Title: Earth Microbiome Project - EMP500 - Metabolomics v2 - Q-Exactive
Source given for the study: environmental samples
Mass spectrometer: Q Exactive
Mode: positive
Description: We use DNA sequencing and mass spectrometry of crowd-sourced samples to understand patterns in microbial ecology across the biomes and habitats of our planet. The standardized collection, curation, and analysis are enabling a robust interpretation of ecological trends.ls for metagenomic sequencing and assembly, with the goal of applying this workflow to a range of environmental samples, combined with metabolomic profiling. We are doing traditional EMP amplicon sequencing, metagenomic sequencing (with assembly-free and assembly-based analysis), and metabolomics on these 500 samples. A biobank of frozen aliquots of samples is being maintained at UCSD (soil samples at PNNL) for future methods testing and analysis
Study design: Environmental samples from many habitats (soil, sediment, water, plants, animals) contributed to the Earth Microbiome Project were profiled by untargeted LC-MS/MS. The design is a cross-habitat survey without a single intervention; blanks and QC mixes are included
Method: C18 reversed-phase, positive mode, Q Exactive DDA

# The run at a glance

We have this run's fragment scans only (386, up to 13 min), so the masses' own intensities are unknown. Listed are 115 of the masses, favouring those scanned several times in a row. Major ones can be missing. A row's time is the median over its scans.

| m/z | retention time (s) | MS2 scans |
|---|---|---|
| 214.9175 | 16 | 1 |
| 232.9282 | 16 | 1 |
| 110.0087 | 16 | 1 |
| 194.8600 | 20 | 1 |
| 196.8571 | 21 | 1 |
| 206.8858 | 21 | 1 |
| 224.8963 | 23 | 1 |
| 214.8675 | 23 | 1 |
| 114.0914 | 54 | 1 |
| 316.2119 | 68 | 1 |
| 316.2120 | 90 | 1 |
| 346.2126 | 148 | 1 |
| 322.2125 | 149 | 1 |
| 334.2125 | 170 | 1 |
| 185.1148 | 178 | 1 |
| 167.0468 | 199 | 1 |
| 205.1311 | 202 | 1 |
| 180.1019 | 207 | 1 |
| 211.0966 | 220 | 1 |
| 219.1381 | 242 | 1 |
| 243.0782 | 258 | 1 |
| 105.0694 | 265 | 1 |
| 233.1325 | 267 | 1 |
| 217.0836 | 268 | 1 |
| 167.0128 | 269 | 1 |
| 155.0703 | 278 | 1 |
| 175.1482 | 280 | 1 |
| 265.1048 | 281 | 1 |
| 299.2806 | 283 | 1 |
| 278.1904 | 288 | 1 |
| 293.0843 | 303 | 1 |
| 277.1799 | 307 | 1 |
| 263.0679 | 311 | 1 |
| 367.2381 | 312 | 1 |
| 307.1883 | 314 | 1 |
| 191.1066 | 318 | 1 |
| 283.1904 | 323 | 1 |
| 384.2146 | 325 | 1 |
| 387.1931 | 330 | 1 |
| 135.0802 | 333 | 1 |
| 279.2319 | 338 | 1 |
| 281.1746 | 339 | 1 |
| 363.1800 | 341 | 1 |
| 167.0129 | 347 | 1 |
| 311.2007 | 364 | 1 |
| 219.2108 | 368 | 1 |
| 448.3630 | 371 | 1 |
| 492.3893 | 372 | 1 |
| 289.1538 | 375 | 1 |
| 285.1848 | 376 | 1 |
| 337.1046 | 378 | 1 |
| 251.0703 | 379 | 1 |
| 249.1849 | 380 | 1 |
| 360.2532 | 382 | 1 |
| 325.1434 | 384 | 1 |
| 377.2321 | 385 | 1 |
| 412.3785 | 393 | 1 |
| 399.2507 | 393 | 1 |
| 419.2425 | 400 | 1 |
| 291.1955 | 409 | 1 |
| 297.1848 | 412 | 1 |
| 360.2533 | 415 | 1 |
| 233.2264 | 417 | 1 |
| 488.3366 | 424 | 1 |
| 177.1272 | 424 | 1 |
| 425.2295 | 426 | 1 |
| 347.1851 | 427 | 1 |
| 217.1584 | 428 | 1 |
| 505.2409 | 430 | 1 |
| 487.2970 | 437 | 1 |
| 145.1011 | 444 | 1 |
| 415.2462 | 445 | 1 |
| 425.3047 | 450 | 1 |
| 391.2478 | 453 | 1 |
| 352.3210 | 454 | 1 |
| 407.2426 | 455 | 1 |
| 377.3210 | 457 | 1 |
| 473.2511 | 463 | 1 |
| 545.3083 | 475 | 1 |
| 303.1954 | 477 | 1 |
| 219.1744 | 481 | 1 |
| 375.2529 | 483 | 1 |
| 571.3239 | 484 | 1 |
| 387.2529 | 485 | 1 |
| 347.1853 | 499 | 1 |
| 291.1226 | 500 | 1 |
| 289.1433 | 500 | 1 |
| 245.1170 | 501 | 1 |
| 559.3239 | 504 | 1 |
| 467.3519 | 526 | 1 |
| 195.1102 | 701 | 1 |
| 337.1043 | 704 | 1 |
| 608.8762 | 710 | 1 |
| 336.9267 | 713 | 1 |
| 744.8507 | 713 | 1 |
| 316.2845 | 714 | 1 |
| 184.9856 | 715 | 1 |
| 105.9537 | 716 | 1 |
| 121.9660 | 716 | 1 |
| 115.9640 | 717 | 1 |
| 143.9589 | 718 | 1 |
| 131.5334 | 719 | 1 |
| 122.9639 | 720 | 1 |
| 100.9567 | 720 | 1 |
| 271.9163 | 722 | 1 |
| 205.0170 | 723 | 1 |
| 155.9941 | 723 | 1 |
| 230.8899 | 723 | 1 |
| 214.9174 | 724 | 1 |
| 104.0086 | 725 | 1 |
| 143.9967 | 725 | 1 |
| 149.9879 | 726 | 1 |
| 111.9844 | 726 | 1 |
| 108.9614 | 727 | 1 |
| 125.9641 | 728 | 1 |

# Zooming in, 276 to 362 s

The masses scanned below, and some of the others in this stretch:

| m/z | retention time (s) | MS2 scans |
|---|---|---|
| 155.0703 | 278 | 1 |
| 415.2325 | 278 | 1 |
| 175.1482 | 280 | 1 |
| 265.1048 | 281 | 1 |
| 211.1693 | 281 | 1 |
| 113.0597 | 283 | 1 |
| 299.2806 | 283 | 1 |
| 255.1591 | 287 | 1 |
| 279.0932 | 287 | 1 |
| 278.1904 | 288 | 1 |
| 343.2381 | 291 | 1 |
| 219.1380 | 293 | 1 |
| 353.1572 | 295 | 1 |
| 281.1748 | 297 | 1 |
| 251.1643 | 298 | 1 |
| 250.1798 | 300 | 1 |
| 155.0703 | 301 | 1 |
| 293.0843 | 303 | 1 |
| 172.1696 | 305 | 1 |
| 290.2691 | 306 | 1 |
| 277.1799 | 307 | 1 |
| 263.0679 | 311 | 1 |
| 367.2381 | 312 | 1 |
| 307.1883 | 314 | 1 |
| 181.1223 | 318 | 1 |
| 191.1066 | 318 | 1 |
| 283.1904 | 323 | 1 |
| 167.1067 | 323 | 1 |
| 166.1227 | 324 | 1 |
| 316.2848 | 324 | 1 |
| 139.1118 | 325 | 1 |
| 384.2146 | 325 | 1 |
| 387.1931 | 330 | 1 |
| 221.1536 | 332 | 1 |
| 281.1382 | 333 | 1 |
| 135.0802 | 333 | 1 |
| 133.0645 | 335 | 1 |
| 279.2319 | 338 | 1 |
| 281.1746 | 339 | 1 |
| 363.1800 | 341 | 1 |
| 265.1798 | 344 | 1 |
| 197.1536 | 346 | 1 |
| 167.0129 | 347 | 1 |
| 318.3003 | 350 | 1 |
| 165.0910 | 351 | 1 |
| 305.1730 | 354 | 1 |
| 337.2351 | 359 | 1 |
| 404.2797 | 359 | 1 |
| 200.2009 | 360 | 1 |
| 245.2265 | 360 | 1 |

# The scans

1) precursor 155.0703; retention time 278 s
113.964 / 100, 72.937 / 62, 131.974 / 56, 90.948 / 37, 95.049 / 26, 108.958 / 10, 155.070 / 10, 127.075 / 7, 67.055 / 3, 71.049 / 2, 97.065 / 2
The ion is C8H11O3+. Much of the strong signal is not assigned to this ion.

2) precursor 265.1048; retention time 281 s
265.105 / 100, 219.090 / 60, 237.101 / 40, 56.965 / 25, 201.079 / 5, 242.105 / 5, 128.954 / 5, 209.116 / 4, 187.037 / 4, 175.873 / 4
Ion formula probably C12H18NaO5+. A better scan would help confirm this. Much of the strong signal is not assigned to this ion.

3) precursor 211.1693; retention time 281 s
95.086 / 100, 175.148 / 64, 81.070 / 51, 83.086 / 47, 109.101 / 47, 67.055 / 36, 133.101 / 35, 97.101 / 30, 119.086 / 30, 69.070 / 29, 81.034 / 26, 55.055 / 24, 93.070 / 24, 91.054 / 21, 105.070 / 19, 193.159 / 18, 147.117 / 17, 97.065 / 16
Probably FA 13:1;O, C13H24O3, as [M+H-H2O]+.
Peak formulas, by exact mass: 55.055: C4H7+ loss of C9H16O2; 67.055: C5H7+ loss of C8H16O2; 69.070: C5H9+ loss of C8H14O2; 81.034: C5H5O+ loss of C8H18O; 81.070: C6H9+ loss of C7H14O2; 83.086: C6H11+ loss of C7H12O2; 91.054: C7H7+; 93.070: C7H9+ loss of C6H14O2; 95.086: C7H11+ loss of C6H12O2; 97.065: C6H9O+ loss of C7H14O; 97.101: C7H13+ loss of C6H10O2; 105.070: C8H9+; 109.101: C8H13+ loss of C5H10O2; 133.101: C10H13+; 147.117: C11H15+; 175.148: C13H19+ loss of 2 H2O; 193.159: C13H21O+ loss of H2O

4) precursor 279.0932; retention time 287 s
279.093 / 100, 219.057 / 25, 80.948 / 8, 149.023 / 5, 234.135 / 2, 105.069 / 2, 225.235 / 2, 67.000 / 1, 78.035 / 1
The ion is C18H16OP+.

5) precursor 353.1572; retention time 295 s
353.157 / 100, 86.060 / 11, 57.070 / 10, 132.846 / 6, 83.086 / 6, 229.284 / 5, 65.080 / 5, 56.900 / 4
The ion is C16H26NaO7+. Another ion of the same compound would help confirm this.

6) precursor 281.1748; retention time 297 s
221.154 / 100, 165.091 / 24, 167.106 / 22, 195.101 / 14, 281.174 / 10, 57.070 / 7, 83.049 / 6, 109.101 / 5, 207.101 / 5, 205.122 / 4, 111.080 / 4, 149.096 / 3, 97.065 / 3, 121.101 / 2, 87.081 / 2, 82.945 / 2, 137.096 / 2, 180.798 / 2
C16H25O4+; most likely C16H24O4 as [M+H]+. No structure assigned.
Peak formulas, by exact mass: 57.070: C4H9+; 83.049: C5H7O+ loss of C11H18O3; 109.101: C8H13+ loss of C8H12O4; 165.091: C10H13O2+ loss of C6H12O2; 167.106: C10H15O2+ loss of C6H10O2; 195.101: C11H15O3+ loss of C5H10O; 205.122: C13H17O2+ loss of C3H8O2; 207.101: C12H15O3+ loss of C4H10O; 221.154: C14H21O2+ loss of C2H4O2; 281.174: C16H25O4+ precursor

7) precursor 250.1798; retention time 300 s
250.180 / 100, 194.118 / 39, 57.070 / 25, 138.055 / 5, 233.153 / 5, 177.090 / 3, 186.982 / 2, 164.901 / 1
[M+H]+ of C15H23NO2; best candidate, uncertain: 3,5-ditert-butyl-4-hydroxybenzamide, CC(C)(C)c1cc(C(N)=O)cc(C(C)(C)C)c1O.
Ranked candidates for C15H23NO2 [M+H]+: 3,5-ditert-butyl-4-hydroxybenzamide, CC(C)(C)c1cc(C(N)=O)cc(C(C)(C)C)c1O (61%); 2,3-ditert-butyl-4-hydroxybenzamide, CC(C)(C)c1c(O)ccc(C(N)=O)c1C(C)(C)C (4%); none of these (35%)
Peak formulas, by exact mass: 57.070: C4H9+ loss of C11H15NO2; 138.055: C7H8NO2+ loss of C8H16; 177.090: C11H13O2+ loss of C4H11N; 194.118: C11H16NO2+ loss of C4H8; 233.153: C15H21O2+ loss of NH3; 250.180: C15H24NO2+ precursor

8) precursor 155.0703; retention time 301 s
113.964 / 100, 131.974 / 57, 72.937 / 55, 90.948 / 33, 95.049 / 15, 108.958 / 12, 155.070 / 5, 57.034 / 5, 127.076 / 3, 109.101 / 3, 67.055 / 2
The ion is C8H11O3+. Much of the strong signal is not assigned to this ion.

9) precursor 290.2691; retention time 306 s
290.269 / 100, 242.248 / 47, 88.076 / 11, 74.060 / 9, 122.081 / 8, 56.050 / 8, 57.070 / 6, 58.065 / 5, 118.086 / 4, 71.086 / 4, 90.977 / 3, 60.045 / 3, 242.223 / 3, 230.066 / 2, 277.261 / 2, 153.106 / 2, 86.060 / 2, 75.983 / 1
C16H36NO3+; most likely C16H35NO3 as [M+H]+. No structure assigned.
Ranked candidates for C16H35NO3 [M+H]+: N,N-bis(2-hydroxyethyl)dodecan-1-amine oxide, CCCCCCCCCCCC[N+]([O-])(CCO)CCO (49%); none of these (51%)
Peak formulas, by exact mass: 56.050: C3H6N+; 57.070: C4H9+; 58.065: C3H8N+; 60.045: C2H6NO+; 71.086: C5H11+; 74.060: C3H8NO+; 88.076: C4H10NO+; 118.086: C5H12NO2+ loss of C11H24O; 122.081: C4H12NO3+ loss of C12H24; 242.248: C15H32NO+ loss of CH4O2; 290.269: C16H36NO3+ precursor

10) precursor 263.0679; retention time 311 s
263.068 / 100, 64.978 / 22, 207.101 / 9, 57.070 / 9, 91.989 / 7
The ion is C15H12NaO3+. Another ion of the same compound would help confirm this.

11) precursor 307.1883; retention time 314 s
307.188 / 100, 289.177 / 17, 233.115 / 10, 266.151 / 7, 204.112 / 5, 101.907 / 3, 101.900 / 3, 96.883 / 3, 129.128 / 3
Ion formula probably C16H28NaO4+. A better scan would help confirm this.
Peak formulas, by exact mass: 129.128: C8H17O+ loss of C8H11NaO3; 233.115: C12H18NaO3+ loss of C4H10O; 289.177: C16H26NaO3+ loss of H2O; 307.188: C16H28NaO4+ precursor

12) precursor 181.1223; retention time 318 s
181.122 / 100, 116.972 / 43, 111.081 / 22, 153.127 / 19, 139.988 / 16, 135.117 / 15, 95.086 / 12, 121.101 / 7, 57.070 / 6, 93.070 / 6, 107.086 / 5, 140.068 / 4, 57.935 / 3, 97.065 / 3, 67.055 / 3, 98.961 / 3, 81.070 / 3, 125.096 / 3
The ion is C11H17O2+.
Peak formulas, by exact mass: 57.070: C4H9+ loss of C7H8O2; 67.055: C5H7+ loss of C6H10O2; 81.070: C6H9+ loss of C5H8O2; 93.070: C7H9+ loss of C4H8O2; 95.086: C7H11+ loss of C4H6O2; 97.065: C6H9O+ loss of C5H8O; 107.086: C8H11+ loss of C3H6O2; 111.081: C7H11O+ loss of C4H6O; 121.101: C9H13+ loss of C2H4O2; 125.096: C8H13O+ loss of C3H4O; 135.117: C10H15+ loss of CH2O2; 153.127: C10H17O+ loss of CO; 181.122: C11H17O2+ precursor

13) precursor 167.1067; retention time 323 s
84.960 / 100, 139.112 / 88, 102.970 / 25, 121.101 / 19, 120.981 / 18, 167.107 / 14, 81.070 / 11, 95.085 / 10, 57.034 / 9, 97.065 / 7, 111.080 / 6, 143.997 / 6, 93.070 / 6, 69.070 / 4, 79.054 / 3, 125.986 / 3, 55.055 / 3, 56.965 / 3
The ion is C10H15O2+. Much of the strong signal is not assigned to this ion.

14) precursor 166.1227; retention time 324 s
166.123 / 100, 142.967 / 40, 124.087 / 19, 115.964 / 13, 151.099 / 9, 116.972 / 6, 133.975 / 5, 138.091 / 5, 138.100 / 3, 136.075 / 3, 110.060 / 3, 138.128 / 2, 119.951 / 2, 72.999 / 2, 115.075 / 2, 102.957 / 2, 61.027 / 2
Ion formula probably C10H16NO+.

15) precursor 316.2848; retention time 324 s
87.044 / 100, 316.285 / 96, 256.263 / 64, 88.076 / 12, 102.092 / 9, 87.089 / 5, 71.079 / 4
[M+H]+ of C18H37NO3; a weak lead is 2-[dodecyl(2-hydroxyethyl)amino]ethyl acetate, CCCCCCCCCCCCN(CCO)CCOC(C)=O or something close to it.
Ranked candidates for C18H37NO3 [M+H]+: 2-[dodecyl(2-hydroxyethyl)amino]ethyl acetate, CCCCCCCCCCCCN(CCO)CCOC(C)=O (35%); none of these (65%)
Peak formulas, by exact mass: 87.044: C4H7O2+; 88.076: C4H10NO+; 102.092: C5H12NO+; 256.263: C16H34NO+ loss of C2H4O2; 316.285: C18H38NO3+ precursor

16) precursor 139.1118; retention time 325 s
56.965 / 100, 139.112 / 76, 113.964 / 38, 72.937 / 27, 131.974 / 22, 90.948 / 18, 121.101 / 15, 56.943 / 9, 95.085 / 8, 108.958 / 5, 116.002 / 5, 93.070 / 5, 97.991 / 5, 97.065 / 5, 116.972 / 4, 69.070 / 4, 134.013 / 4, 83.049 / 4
The ion is C9H15O+. Much of the strong signal is not assigned to this ion.

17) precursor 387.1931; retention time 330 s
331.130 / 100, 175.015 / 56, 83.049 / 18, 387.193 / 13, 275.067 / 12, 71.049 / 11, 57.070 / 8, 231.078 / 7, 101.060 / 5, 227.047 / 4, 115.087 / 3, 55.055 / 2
Ion formula probably C21H27N2O5+.

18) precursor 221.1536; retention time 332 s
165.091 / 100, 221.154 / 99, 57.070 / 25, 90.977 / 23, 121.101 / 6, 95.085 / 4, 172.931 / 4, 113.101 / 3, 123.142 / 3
C14H21O2+; most likely C14H20O2 as [M+H]+. No structure assigned.
Ranked candidates for C14H20O2 [M+H]+: 2,6-Di-tert-butyl-1,4-benzoquinone, CC(C)(C)C1=CC(=O)C=C(C(C)(C)C)C1=O (32%); 2,2,5,7,8-Pentamethyl-6-chromanol, Cc1c(C)c2c(c(C)c1O)CCC(C)(C)O2 (21%); CC(C)(C)C1=CC(=O)C(C(C)(C)C)=CC1=O (11%); 3,5-Di-tert-butyl-o-benzoquinone, CC(C)(C)C1=CC(=O)C(=O)C(C(C)(C)C)=C1 (6%); none of these (30%)
Peak formulas, by exact mass: 57.070: C4H9+ loss of C10H12O2; 95.085: C7H11+ loss of C7H10O2; 121.101: C9H13+ loss of C5H8O2; 165.091: C10H13O2+ loss of C4H8; 221.154: C14H21O2+ precursor

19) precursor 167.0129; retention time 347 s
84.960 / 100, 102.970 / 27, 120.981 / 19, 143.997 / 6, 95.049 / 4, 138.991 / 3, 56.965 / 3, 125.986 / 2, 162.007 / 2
Reads as inorganic or metal-containing ion.

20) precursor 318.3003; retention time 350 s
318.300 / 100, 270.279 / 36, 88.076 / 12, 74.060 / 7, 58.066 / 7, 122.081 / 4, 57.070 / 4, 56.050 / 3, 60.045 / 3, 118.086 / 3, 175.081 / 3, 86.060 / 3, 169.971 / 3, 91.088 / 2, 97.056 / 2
[M+H]+ of C18H39NO3; a weak lead is N,N-bis(2-hydroxyethyl)tetradecan-1-amine oxide, CCCCCCCCCCCCCC[N+]([O-])(CCO)CCO or something close to it. Class: Organonitrogen compounds.
Peak formulas, by exact mass: 56.050: C3H6N+; 57.070: C4H9+; 58.066: C3H8N+; 60.045: C2H6NO+; 74.060: C3H8NO+; 86.060: C4H8NO+; 88.076: C4H10NO+; 118.086: C5H12NO2+; 122.081: C4H12NO3+ loss of C14H28; 270.279: C17H36NO+ loss of CH4O2; 318.300: C18H40NO3+ precursor

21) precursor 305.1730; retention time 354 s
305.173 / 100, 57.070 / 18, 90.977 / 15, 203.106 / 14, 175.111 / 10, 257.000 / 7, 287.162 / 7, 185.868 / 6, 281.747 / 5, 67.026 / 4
Ion formula probably C16H26NaO4+. A better scan would help confirm this.
Peak formulas, by exact mass: 57.070: C4H9+; 175.111: C12H15O+; 203.106: C13H15O2+; 287.162: C16H24NaO3+ loss of H2O; 305.173: C16H26NaO4+ precursor

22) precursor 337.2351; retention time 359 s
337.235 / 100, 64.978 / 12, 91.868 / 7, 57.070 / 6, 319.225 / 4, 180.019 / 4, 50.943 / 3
The ion is C18H34NaO4+. A better scan would help confirm this.

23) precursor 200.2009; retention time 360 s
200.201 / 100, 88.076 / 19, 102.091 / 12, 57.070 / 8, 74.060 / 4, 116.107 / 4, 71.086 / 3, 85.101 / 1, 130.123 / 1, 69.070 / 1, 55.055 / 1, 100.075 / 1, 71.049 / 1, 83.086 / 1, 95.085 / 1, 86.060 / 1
Likely Dodecanamide, CCCCCCCCCCCC(N)=O or a close isomer (C12H25NO, [M+H]+). Class: Fatty Acyls.
Peak formulas, by exact mass: 55.055: C4H7+ loss of C8H19NO; 57.070: C4H9+ loss of C8H17NO; 69.070: C5H9+ loss of C7H17NO; 71.049: C4H7O+ loss of C8H19N; 71.086: C5H11+ loss of C7H15NO; 74.060: C3H8NO+ loss of C9H18; 85.101: C6H13+ loss of C6H13NO; 88.076: C4H10NO+ loss of C8H16; 100.075: C5H10NO+ loss of C7H16; 102.091: C5H12NO+ loss of C7H14; 116.107: C6H14NO+ loss of C6H12; 130.123: C7H16NO+ loss of C5H10; 200.201: C12H26NO+ precursor

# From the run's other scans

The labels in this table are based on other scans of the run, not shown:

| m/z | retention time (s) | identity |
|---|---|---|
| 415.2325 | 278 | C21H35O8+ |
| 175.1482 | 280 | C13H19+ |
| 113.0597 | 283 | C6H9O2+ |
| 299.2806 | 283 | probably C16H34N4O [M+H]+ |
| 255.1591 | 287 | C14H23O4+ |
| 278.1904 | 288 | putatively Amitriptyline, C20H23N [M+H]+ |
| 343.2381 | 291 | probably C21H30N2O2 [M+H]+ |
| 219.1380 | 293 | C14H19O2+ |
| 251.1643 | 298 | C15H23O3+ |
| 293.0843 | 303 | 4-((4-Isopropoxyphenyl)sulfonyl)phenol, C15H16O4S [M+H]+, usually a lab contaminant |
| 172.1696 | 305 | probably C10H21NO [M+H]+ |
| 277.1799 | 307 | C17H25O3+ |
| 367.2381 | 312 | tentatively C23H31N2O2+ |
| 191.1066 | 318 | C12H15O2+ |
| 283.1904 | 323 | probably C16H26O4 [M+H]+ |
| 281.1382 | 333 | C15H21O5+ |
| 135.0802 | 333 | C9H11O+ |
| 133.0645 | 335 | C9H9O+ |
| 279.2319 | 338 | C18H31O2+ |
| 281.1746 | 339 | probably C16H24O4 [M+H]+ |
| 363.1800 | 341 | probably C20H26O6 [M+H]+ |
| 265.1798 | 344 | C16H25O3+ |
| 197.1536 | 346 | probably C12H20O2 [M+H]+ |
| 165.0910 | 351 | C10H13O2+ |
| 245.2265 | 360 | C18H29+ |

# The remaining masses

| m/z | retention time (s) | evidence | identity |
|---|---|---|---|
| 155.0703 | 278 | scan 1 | probably C8H11O3+ (the spectrum may be mixed) |
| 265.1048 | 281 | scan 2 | tentatively C12H18NaO5+ (the spectrum may be mixed) |
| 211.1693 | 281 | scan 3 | likely FA 13:1;O, C13H24O3 [M+H-H2O]+ |
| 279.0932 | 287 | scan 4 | probably C18H16OP+ |
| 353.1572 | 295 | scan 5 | probably C16H26NaO7+ |
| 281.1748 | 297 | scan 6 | probably C16H24O4 [M+H]+ |
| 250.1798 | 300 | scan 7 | tentatively 3,5-ditert-butyl-4-hydroxybenzamide, C15H23NO2 [M+H]+, usually a lab contaminant |
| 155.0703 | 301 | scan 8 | probably C8H11O3+ (the spectrum may be mixed) |
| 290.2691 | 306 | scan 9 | probably C16H35NO3 [M+H]+ |
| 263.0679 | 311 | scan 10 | probably C15H12NaO3+ |
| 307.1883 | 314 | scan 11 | tentatively C16H28NaO4+ |
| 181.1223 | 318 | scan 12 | C11H17O2+ |
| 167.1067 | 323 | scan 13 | probably C10H15O2+ (the spectrum may be mixed) |
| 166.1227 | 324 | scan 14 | tentatively C10H16NO+ |
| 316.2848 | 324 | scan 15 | tentatively 2-[dodecyl(2-hydroxyethyl)amino]ethyl acetate or an isomer, C18H37NO3 [M+H]+, usually a lab contaminant |
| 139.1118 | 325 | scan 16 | probably C9H15O+ (the spectrum may be mixed) |
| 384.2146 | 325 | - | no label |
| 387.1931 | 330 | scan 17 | tentatively C21H27N2O5+ |
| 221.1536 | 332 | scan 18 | probably C14H20O2 [M+H]+ |
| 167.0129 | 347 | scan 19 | probably an inorganic or metal-containing ion |
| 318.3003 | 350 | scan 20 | tentatively N,N-bis(2-hydroxyethyl)tetradecan-1-amine oxide or an isomer, C18H39NO3 [M+H]+, usually a lab contaminant |
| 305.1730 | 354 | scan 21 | tentatively C16H26NaO4+ |
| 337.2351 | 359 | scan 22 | probably C18H34NaO4+ |
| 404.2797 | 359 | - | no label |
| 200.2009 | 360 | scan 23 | likely Dodecanamide or an isomer, C12H25NO [M+H]+, usually a lab contaminant |